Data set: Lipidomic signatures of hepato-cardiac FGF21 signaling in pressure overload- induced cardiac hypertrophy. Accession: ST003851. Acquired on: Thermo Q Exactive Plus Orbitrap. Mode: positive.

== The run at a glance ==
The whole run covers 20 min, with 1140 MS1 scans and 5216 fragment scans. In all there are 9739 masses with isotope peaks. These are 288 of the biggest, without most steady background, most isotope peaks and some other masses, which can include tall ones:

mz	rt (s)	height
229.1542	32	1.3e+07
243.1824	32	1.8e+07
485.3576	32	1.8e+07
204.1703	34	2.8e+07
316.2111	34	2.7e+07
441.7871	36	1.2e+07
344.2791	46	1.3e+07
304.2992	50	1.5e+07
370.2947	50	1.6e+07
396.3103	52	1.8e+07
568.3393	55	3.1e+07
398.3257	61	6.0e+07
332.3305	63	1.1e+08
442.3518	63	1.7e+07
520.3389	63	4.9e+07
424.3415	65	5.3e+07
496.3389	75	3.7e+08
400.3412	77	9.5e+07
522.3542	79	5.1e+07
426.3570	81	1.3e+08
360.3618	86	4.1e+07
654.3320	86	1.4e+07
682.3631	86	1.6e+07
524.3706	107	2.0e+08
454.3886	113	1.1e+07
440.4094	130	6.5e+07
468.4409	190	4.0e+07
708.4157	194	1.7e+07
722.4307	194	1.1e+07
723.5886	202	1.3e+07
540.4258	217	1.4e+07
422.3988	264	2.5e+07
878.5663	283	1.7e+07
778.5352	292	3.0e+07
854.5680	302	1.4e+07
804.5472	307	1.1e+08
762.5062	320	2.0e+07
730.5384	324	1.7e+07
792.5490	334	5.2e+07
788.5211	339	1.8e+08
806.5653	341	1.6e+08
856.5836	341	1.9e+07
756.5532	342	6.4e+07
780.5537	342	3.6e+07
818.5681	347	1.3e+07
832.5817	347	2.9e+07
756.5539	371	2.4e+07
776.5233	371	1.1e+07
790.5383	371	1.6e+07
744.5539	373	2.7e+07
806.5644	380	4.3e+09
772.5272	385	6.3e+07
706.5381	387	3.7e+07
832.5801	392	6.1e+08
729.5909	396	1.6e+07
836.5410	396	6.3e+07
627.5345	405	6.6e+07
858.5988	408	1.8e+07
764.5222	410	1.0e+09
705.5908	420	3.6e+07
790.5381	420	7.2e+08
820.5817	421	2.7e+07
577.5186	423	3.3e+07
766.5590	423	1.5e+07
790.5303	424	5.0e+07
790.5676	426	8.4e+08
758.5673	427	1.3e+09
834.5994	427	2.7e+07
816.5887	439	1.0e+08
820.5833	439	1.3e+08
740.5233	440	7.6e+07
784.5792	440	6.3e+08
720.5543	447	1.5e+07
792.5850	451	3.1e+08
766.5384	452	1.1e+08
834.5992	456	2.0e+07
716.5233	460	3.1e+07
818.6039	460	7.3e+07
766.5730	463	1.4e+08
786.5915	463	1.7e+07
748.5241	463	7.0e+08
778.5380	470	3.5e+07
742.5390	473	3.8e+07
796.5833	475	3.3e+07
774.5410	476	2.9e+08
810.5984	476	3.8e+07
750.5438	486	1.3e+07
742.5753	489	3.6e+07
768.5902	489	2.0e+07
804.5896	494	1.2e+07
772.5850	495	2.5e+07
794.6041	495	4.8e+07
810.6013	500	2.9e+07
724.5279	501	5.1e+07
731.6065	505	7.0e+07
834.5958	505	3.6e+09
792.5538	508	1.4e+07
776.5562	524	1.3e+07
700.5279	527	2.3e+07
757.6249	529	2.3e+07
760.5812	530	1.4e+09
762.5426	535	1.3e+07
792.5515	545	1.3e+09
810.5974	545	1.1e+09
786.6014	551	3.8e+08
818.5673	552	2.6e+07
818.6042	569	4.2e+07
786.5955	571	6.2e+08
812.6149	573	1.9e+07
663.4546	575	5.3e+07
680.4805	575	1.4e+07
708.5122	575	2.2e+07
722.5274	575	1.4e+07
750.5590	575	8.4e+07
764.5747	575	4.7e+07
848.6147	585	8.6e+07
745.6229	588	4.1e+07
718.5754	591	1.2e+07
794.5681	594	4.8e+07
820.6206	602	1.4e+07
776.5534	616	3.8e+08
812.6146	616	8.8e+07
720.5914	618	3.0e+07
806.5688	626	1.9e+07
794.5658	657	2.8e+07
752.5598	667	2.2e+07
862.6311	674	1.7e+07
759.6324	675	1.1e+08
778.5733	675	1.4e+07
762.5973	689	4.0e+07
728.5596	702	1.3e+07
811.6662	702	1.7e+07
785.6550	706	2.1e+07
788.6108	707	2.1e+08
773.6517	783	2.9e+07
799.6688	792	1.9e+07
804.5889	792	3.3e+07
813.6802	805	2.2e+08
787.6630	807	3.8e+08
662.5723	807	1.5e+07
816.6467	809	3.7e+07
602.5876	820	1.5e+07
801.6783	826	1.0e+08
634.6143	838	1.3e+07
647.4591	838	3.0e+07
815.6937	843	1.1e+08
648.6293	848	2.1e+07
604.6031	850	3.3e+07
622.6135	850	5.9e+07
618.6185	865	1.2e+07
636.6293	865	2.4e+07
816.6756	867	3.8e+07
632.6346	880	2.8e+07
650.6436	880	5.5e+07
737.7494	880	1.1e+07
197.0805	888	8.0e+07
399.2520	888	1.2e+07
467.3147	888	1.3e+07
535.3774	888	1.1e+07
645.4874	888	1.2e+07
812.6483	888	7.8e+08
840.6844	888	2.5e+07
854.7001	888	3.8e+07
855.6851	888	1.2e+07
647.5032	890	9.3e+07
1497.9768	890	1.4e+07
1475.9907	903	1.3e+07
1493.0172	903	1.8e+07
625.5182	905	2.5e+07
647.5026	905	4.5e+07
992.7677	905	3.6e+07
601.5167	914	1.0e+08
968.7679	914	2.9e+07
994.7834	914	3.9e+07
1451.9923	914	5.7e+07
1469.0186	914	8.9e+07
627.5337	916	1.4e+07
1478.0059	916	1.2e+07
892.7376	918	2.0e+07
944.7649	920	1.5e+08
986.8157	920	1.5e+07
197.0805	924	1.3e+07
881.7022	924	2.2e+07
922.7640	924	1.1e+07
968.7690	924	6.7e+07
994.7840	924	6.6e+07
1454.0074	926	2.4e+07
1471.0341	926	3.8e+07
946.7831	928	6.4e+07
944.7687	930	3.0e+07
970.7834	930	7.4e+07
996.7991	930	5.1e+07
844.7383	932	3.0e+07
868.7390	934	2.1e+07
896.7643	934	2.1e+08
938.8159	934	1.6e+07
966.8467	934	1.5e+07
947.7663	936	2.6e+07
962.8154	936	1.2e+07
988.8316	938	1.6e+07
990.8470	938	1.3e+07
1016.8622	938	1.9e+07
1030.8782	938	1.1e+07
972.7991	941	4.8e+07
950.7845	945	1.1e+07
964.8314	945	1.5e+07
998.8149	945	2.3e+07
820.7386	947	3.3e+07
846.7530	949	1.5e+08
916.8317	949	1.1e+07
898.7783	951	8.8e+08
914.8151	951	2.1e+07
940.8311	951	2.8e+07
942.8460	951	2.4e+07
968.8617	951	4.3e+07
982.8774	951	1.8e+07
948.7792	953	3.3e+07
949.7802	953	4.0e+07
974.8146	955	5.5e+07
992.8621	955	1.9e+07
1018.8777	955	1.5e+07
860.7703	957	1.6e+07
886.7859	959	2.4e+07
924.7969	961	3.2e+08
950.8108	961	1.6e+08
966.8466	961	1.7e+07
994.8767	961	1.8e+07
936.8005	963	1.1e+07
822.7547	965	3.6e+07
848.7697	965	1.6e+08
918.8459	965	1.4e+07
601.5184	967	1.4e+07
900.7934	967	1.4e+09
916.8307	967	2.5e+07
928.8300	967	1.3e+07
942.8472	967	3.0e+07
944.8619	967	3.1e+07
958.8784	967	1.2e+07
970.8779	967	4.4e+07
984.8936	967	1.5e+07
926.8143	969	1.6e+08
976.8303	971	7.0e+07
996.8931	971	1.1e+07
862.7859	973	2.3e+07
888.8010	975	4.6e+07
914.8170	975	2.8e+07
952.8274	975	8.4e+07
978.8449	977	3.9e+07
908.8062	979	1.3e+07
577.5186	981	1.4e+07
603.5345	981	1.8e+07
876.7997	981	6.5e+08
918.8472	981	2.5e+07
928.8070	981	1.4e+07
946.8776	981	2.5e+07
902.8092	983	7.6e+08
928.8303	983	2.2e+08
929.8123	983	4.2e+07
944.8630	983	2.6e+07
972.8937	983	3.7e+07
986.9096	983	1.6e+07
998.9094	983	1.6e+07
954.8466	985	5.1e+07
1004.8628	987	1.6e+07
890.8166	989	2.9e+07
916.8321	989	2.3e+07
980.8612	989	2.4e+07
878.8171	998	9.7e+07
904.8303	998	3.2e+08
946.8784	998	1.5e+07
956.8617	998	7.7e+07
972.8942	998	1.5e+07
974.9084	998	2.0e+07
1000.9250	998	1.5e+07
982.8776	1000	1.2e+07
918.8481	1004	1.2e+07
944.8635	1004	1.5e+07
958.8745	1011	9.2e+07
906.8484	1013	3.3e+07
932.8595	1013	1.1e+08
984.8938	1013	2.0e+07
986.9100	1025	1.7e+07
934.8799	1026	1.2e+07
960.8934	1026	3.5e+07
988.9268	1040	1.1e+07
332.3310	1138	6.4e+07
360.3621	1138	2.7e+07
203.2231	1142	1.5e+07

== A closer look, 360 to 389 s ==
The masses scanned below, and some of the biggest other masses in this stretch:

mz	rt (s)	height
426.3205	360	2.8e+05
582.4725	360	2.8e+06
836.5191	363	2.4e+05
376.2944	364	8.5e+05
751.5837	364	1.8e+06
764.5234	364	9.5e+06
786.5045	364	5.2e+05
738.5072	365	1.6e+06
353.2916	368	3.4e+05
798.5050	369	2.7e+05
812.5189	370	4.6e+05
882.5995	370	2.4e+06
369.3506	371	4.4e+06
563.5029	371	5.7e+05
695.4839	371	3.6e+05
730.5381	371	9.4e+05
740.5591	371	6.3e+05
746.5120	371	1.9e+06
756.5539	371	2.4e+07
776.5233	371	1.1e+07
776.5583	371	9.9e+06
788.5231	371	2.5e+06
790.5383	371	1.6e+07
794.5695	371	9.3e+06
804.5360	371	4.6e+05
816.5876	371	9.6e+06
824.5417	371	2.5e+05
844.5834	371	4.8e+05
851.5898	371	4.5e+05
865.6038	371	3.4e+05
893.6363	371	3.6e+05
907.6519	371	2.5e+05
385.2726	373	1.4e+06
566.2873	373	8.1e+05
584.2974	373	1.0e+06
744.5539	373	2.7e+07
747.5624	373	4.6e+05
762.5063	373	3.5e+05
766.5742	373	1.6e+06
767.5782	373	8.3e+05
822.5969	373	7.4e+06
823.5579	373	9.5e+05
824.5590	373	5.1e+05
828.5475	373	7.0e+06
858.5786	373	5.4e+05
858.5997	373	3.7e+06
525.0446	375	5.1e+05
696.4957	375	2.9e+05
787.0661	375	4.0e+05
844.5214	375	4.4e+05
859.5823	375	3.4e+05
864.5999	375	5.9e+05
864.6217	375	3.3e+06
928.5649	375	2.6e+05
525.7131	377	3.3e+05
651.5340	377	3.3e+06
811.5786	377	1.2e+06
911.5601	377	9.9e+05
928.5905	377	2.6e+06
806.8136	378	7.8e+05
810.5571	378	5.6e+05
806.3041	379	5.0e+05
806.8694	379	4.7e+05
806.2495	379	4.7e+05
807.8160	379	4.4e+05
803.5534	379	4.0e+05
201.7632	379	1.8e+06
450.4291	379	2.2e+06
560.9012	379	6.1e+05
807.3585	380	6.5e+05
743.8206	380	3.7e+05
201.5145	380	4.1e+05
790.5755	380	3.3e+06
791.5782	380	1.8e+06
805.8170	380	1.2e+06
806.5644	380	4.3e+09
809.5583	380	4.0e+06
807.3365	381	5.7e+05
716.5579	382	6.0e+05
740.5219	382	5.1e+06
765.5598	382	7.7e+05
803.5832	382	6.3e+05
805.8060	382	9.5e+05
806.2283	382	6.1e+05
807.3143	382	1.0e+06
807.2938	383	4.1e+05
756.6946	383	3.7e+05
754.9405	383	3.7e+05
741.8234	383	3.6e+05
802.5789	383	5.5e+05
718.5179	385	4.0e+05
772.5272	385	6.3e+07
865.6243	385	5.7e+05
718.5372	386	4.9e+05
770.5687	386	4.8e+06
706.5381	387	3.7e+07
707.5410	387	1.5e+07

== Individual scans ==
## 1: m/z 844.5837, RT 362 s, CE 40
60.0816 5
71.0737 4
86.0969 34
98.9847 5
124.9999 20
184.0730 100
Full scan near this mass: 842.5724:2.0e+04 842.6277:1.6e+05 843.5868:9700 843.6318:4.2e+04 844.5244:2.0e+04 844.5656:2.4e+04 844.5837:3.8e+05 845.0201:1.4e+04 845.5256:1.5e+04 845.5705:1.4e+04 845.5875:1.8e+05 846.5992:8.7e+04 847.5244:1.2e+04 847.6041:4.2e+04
Ion formula C47H84NNaO8P+; adduct and structure open. Likely class: Glycerophospholipids. Another ion of the same compound would help confirm this.
Assigned peaks:
  m/z 60.0816 C3H10N+
  m/z 86.0969 C5H12N+

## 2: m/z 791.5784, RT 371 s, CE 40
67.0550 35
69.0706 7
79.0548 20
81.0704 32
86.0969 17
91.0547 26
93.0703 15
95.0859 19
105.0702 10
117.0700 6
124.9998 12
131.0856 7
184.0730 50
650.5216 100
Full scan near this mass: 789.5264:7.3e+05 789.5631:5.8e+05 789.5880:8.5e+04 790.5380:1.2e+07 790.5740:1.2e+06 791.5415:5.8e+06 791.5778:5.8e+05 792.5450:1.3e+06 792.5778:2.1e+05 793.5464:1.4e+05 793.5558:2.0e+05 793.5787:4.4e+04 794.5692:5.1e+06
Likely the lipid PC O-38:7 (C46H80NO7P, [M+H]+). The selected precursor is its M+1 isotope peak. The spectrum may be mixed.

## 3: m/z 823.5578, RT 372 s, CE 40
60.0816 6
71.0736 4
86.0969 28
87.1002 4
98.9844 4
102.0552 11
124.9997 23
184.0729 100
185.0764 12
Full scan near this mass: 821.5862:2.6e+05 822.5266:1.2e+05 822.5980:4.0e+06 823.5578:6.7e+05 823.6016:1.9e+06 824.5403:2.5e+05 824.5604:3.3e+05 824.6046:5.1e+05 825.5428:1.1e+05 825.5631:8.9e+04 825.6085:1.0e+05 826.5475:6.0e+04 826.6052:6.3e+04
Small ions: 102.0552 C4H8NO2+, 86.0969 C5H12N+, 60.0816 C3H10N+. The spectrum may be mixed.

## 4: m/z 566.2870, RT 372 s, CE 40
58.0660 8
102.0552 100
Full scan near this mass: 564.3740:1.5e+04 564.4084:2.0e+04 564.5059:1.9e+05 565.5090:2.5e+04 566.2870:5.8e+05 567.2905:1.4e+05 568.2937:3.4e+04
Small ions: 102.0552 C4H8NO2+, 58.0660 C3H8N+.

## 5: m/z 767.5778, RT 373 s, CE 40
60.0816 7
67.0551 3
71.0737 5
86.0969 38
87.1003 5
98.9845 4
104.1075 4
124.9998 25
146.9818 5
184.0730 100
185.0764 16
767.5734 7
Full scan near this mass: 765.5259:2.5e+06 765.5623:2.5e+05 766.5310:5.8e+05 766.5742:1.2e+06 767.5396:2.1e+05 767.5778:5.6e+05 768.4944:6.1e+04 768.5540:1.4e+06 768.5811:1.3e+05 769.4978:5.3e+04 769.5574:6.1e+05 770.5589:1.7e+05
Ion formula C44H81NO7P+; adduct and structure open. Likely class: Glycerophospholipids. The selected precursor is its M+1 isotope peak.

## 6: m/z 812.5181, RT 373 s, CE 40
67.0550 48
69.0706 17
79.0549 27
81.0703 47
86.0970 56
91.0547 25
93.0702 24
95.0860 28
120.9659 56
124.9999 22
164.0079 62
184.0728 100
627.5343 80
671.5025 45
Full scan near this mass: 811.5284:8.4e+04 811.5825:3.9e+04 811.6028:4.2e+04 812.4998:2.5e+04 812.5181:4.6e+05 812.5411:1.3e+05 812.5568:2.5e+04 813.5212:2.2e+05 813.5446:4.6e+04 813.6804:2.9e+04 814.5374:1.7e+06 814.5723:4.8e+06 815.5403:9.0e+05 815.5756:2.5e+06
Ion formula probably C45H76NNaO8P+. Another ion of the same compound would help confirm this.
Assigned peaks:
  m/z 67.0550 C5H7+
  m/z 69.0706 C5H9+
  m/z 79.0549 C6H7+
  m/z 81.0703 C6H9+
  m/z 86.0970 C5H12N+
  m/z 91.0547 C7H7+
  m/z 93.0702 C7H9+
  m/z 95.0860 C7H11+
  m/z 164.0079 C2H8NNaO4P+
  m/z 671.5025 C43H68NaO4+

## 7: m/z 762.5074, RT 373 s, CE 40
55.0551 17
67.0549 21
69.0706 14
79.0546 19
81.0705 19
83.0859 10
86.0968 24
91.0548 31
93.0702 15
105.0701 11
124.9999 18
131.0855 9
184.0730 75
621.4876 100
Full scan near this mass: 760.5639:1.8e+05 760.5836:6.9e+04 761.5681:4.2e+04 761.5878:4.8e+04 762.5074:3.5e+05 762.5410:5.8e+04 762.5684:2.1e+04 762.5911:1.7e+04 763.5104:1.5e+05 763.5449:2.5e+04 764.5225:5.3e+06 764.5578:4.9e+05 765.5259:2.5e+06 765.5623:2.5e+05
Ion formula probably C41H74NNaO8P+. Likely class: Glycerophospholipids. Another ion of the same compound would help confirm this.
Assigned peaks:
  m/z 55.0551 C4H7+
  m/z 67.0549 C5H7+
  m/z 69.0706 C5H9+
  m/z 79.0546 C6H7+
  m/z 81.0705 C6H9+
  m/z 83.0859 C6H11+
  m/z 86.0968 C5H12N+
  m/z 91.0548 C7H7+
  m/z 93.0702 C7H9+
  m/z 105.0701 C8H9+
  m/z 131.0855 C10H11+

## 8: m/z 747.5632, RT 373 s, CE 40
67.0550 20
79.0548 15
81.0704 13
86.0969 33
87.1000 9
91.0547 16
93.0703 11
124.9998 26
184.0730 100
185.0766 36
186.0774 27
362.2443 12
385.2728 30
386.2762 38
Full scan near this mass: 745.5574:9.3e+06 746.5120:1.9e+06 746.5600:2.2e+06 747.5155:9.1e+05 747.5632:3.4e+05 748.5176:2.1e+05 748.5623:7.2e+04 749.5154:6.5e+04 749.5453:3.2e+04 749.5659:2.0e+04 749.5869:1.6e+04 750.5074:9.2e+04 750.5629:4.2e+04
Tentatively the lipid PC 32:2 (C40H76NO8P, [M+NH4]+). The spectrum may be mixed.
Assigned peaks:
  m/z 67.0550 C5H7+
  m/z 79.0548 C6H7+
  m/z 81.0704 C6H9+
  m/z 86.0969 C5H12N+
  m/z 91.0547 C7H7+
  m/z 93.0703 C7H9+
  m/z 124.9998 C2H6O4P+
  m/z 184.0730 C5H15NO4P+

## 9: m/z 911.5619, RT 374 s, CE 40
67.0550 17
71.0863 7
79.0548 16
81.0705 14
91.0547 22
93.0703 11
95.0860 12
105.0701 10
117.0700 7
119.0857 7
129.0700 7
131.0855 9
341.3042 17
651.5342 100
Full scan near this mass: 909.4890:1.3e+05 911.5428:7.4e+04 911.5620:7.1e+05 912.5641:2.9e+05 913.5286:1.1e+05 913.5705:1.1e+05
[M+H]+ of PI 40:6, C49H83O13P. This scan alone may not settle the call.
Assigned peaks:
  m/z 67.0550 C5H7+
  m/z 71.0863 C5H11+
  m/z 79.0548 C6H7+
  m/z 81.0705 C6H9+
  m/z 91.0547 C7H7+
  m/z 93.0703 C7H9+
  m/z 95.0860 C7H11+
  m/z 105.0701 C8H9+
  m/z 117.0700 C9H9+
  m/z 119.0857 C9H11+
  m/z 129.0700 C10H9+
  m/z 131.0855 C10H11+
  m/z 341.3042 C21H41O3+

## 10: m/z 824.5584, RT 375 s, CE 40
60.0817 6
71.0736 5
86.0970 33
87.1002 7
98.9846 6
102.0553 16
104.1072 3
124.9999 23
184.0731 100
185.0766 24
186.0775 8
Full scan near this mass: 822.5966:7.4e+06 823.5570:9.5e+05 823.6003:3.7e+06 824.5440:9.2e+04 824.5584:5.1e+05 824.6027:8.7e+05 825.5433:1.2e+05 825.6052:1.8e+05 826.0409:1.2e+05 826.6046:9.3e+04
Small ions: 102.0553 C4H8NO2+, 86.0970 C5H12N+, 60.0817 C3H10N+. The spectrum may be mixed.

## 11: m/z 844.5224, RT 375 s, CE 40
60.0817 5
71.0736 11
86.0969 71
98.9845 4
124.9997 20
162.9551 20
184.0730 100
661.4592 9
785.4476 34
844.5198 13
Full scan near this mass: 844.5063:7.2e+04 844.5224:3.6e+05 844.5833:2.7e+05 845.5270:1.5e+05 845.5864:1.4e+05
Likely the lipid PC 38:6 (C46H80NO8P, [M+K]+). Another ion of the same compound would help confirm this.
Assigned peaks:
  m/z 60.0817 C3H10N+
  m/z 86.0969 C5H12N+
  m/z 844.5198 precursor

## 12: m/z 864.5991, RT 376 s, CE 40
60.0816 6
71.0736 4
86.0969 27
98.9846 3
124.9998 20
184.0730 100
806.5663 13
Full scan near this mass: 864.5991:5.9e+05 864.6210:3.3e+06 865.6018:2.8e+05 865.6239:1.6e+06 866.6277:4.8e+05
Small ions: 86.0969 C5H12N+, 60.0816 C3H10N+. The spectrum may be mixed.

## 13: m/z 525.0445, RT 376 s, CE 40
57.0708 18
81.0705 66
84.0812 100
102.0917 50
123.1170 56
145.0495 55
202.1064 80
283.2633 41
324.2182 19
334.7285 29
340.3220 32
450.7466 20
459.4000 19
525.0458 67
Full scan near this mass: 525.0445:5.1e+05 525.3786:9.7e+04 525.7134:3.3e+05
Small ions: 123.1170 C9H15+, 84.0812 C5H10N+, 81.0705 C6H9+, 57.0708 C4H9+. Commonly read as 84.0812 (lysine or pipecolate immonium), though other structures fit.

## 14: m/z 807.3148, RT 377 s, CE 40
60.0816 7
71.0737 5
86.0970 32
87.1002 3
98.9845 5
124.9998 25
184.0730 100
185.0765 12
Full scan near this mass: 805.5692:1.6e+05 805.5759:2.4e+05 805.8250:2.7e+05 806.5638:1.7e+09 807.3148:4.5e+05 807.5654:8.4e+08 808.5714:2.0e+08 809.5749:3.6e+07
Small ions: 86.0970 C5H12N+, 60.0816 C3H10N+. The spectrum may be mixed.

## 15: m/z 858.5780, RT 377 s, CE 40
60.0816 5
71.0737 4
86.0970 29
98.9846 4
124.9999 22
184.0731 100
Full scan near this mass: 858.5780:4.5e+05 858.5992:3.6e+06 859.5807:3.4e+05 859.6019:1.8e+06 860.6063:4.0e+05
Ion formula probably C46H85NO11P+. Likely class: Glycerophospholipids. The spectrum may be mixed.
Assigned peaks:
  m/z 60.0816 C3H10N+
  m/z 86.0970 C5H12N+
  m/z 124.9999 C2H6O4P+
  m/z 184.0731 C5H15NO4P+

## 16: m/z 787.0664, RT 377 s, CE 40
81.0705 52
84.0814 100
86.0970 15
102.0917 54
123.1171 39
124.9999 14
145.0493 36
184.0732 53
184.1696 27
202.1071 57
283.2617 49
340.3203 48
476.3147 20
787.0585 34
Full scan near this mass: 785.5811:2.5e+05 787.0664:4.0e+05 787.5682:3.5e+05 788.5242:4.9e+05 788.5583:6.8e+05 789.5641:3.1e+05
Small ions: 123.1171 C9H15+, 86.0970 C5H12N+, 84.0814 C5H10N+, 81.0705 C6H9+. Commonly read as 84.0814 (lysine or pipecolate immonium), though other structures fit.

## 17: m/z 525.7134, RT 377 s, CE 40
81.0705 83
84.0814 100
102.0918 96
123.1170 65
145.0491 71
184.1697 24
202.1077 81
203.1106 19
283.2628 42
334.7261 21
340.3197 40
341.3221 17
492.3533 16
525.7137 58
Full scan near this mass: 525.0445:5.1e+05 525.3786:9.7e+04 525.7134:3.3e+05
Small ions: 123.1170 C9H15+, 84.0814 C5H10N+, 81.0705 C6H9+. Commonly read as 84.0814 (lysine or pipecolate immonium), though other structures fit.

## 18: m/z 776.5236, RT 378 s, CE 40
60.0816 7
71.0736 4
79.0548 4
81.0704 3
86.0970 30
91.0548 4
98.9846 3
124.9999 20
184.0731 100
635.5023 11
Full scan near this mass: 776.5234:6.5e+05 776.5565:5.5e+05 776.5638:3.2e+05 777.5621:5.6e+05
Ion formula C42H76NNaO8P+; adduct and structure open. Likely class: Glycerophospholipids.
Assigned peaks:
  m/z 60.0816 C3H10N+
  m/z 86.0970 C5H12N+
  m/z 635.5023 C40H68NaO4+

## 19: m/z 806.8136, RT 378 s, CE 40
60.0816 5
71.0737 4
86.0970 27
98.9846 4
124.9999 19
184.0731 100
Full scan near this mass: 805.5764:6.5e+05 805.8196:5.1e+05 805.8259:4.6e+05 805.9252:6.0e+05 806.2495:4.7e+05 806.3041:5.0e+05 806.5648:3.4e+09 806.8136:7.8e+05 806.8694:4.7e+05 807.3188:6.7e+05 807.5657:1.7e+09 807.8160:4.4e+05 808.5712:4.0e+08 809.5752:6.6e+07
Small ions: 86.0970 C5H12N+, 60.0816 C3H10N+. The spectrum may be mixed.

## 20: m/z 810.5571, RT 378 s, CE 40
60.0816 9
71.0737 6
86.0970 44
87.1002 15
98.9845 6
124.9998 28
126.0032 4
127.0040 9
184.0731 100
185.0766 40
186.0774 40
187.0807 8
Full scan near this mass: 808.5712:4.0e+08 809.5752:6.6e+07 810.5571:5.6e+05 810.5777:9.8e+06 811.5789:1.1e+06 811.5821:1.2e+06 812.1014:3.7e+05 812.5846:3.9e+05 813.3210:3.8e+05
Ion formula probably C45H81NO9P+. The spectrum may be mixed.
Assigned peaks:
  m/z 60.0816 C3H10N+
  m/z 86.0970 C5H12N+
  m/z 98.9845 H4O4P+
  m/z 124.9998 C2H6O4P+
  m/z 184.0731 C5H15NO4P+
  m/z 186.0774 C8H12NO4+

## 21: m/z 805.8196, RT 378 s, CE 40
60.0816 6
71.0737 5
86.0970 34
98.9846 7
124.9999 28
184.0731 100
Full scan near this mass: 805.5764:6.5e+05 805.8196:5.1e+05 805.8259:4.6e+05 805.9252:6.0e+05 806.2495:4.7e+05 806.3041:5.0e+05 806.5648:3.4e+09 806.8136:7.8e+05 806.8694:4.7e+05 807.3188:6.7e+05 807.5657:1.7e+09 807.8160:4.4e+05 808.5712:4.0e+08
Small ions: 86.0970 C5H12N+, 60.0816 C3H10N+. The spectrum may be mixed.

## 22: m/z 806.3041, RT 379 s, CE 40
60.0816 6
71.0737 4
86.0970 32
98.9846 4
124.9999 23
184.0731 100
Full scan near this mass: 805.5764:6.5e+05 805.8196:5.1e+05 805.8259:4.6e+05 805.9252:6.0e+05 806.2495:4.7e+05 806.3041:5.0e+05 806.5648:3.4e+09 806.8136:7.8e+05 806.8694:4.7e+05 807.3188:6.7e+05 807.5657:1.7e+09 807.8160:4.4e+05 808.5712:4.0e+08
Small ions: 86.0970 C5H12N+, 60.0816 C3H10N+. The spectrum may be mixed.

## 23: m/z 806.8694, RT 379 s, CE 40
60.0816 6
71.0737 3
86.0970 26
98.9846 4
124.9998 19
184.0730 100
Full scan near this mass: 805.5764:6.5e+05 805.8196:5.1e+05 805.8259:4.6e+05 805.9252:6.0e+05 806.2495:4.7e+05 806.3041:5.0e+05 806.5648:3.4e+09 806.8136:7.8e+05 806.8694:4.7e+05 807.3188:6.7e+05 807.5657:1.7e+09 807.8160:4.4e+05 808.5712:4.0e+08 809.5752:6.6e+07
Small ions: 86.0970 C5H12N+, 60.0816 C3H10N+. The spectrum may be mixed.

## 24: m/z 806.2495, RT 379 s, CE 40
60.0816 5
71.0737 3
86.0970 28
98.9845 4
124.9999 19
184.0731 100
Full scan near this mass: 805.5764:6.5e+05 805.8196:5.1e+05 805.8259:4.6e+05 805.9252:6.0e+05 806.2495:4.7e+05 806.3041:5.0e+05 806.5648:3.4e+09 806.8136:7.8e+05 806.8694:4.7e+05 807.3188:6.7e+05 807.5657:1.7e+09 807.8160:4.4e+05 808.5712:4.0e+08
Small ions: 86.0970 C5H12N+, 60.0816 C3H10N+. The spectrum may be mixed.

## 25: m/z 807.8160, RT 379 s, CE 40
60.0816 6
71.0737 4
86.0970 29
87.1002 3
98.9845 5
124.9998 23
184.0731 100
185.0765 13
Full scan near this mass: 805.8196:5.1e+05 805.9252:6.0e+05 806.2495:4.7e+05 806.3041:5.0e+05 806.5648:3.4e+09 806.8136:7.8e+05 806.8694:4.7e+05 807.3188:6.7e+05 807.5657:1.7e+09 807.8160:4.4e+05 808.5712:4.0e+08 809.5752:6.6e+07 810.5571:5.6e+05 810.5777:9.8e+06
Small ions: 86.0970 C5H12N+, 60.0816 C3H10N+. The spectrum may be mixed.

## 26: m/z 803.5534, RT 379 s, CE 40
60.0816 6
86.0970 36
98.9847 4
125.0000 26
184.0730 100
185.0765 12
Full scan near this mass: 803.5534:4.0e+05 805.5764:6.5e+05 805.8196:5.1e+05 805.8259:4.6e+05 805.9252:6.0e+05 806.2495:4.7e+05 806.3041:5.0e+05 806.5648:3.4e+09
Small ions: 86.0970 C5H12N+, 60.0816 C3H10N+.

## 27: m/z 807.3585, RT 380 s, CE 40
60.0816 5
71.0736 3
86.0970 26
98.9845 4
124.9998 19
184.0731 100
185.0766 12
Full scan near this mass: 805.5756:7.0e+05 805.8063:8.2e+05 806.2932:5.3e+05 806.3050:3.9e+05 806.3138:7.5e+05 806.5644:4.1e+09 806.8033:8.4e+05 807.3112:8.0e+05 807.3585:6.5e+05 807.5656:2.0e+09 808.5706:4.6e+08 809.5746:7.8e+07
Small ions: 86.0970 C5H12N+, 60.0816 C3H10N+. The spectrum may be mixed.

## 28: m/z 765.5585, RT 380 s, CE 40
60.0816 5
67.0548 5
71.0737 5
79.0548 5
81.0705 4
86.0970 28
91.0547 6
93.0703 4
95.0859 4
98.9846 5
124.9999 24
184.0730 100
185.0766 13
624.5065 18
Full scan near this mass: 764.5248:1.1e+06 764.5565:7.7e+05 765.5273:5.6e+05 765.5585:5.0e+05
Likely the lipid PC O-36:6 (C44H78NO7P, [M+H]+). The selected precursor is its M+1 isotope peak. The spectrum may be mixed.

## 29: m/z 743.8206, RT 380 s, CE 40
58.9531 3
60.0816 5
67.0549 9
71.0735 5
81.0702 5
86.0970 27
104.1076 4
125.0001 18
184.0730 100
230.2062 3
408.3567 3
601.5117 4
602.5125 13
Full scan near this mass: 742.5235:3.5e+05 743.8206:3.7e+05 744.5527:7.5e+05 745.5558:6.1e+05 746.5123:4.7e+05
Small ions: 86.0970 C5H12N+, 67.0549 C5H7+, 60.0816 C3H10N+.

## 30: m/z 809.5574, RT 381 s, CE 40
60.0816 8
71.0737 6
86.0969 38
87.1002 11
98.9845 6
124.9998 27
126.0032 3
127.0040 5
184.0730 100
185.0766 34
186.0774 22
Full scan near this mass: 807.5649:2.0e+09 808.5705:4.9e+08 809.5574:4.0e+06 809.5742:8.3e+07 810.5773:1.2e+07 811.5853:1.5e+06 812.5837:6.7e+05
Small ions: 127.0040 C5H3O4+, 86.0969 C5H12N+, 60.0816 C3H10N+. The spectrum may be mixed.

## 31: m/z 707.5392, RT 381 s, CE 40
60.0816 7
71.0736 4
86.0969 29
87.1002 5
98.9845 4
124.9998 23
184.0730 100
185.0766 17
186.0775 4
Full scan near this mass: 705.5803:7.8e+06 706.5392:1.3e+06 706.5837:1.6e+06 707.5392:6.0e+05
Likely the lipid PC 30:0 (C38H76NO8P, [M+H]+). The selected precursor is its M+1 isotope peak.

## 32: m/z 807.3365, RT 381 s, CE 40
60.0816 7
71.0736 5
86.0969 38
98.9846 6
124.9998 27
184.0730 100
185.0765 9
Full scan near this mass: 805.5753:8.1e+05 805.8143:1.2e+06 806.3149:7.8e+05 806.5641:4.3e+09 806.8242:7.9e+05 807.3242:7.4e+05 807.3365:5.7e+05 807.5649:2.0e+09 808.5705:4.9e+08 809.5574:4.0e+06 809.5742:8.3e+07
Small ions: 86.0969 C5H12N+, 60.0816 C3H10N+. The spectrum may be mixed.

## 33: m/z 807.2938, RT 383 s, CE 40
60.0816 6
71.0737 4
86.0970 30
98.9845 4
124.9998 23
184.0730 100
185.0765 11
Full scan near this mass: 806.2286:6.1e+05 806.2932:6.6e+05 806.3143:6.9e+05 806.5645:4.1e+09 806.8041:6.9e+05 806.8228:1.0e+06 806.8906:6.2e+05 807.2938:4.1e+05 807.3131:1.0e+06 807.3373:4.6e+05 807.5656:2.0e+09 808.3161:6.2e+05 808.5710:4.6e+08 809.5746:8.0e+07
Small ions: 86.0970 C5H12N+, 60.0816 C3H10N+. The spectrum may be mixed.

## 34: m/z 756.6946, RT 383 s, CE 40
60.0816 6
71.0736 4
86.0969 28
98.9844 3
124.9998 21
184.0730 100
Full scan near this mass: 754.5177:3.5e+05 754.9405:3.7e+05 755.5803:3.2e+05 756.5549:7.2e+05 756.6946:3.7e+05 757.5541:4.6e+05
Small ions: 86.0969 C5H12N+, 60.0816 C3H10N+. The spectrum may be mixed.

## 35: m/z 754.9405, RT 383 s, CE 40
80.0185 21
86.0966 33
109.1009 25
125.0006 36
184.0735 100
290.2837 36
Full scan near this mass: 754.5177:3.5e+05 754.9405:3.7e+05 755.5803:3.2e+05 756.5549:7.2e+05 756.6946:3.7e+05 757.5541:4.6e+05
Small ions: 109.1009 C8H13+, 86.0966 C5H12N+.

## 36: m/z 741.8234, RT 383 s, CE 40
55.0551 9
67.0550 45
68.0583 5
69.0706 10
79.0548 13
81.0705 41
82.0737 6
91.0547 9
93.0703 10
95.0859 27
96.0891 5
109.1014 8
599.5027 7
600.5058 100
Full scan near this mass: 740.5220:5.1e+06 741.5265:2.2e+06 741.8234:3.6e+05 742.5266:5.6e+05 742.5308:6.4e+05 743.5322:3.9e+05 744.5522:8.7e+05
Small ions: 109.1014 C8H13+, 95.0859 C7H11+, 93.0703 C7H9+, 91.0547 C7H7+, 81.0705 C6H9+, 79.0548 C6H7+, 69.0706 C5H9+, 67.0550 C5H7+, 55.0551 C4H7+. The spectrum may be mixed.

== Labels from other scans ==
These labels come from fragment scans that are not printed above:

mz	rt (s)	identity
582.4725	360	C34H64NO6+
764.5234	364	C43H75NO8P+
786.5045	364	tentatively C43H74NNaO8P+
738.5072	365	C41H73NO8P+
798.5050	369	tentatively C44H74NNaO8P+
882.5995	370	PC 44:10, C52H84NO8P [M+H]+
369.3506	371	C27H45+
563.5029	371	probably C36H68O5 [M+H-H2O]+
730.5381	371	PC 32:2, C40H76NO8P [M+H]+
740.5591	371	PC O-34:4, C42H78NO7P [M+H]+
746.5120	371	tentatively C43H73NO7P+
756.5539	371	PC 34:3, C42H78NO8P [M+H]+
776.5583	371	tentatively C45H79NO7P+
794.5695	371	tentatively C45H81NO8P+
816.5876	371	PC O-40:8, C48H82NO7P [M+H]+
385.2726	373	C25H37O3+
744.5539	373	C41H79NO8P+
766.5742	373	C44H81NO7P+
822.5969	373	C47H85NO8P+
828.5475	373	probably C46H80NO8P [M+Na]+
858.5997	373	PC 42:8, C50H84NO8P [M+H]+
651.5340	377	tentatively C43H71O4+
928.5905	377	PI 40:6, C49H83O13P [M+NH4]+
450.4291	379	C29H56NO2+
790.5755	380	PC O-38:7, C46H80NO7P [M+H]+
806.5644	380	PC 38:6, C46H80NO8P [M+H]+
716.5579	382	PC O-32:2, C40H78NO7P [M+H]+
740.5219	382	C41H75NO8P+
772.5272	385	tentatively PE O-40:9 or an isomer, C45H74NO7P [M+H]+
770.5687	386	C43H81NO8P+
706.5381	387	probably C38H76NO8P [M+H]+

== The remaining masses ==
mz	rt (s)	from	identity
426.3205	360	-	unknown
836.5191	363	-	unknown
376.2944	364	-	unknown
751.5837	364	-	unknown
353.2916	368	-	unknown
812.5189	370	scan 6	tentatively C45H76NNaO8P+
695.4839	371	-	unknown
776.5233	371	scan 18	C42H76NNaO8P+
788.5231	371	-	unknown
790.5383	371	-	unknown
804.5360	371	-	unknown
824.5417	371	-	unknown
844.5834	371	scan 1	probably C47H84NNaO8P+
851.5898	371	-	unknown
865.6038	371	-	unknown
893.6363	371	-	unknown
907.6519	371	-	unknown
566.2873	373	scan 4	unknown
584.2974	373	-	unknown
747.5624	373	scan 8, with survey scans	probably an isotope peak of 744.5539, and not the ion that its scan alone suggests
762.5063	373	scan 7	tentatively C41H74NNaO8P+
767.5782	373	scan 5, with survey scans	probably an isotope peak of 766.5742
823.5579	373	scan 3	unknown
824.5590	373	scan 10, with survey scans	probably an isotope peak of 823.5579
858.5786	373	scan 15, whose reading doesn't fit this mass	unknown
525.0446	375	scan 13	unknown
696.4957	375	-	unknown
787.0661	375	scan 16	unknown
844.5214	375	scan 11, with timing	probably [M+K]+ of the molecule that gives 828.5475 (C46H80NO8P)
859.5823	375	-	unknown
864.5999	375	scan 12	unknown
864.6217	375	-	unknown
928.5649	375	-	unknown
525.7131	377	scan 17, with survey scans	probably an isotope peak of 525.0446
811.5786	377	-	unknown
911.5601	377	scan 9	likely PI 40:6, C49H83O13P [M+H]+
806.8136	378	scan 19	unknown
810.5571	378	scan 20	tentatively C45H81NO9P+ (the spectrum may be mixed)
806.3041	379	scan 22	unknown
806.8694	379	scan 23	unknown
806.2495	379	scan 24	unknown
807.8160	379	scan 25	unknown
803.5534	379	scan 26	unknown
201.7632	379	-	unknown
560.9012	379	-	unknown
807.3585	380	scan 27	unknown
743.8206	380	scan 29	unknown
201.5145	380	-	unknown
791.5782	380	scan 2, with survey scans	probably an isotope peak of 790.5755
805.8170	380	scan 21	unknown
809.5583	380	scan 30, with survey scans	probably an isotope peak of 806.5644
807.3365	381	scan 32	unknown
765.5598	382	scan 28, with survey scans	probably an isotope peak of 764.5569
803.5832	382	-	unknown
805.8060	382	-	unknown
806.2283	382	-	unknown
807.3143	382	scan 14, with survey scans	probably an isotope peak of 806.8063
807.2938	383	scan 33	unknown
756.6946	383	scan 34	unknown
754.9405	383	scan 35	unknown
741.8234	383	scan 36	unknown
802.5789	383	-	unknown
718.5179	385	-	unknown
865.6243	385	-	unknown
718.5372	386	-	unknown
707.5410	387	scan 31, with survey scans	probably an isotope peak of 706.5381

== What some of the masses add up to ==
- At 373 s, 2 masses probably come from one molecule, C46H80NO8P: 828.5475 [M+Na]+ and 844.5214 [M+K]+.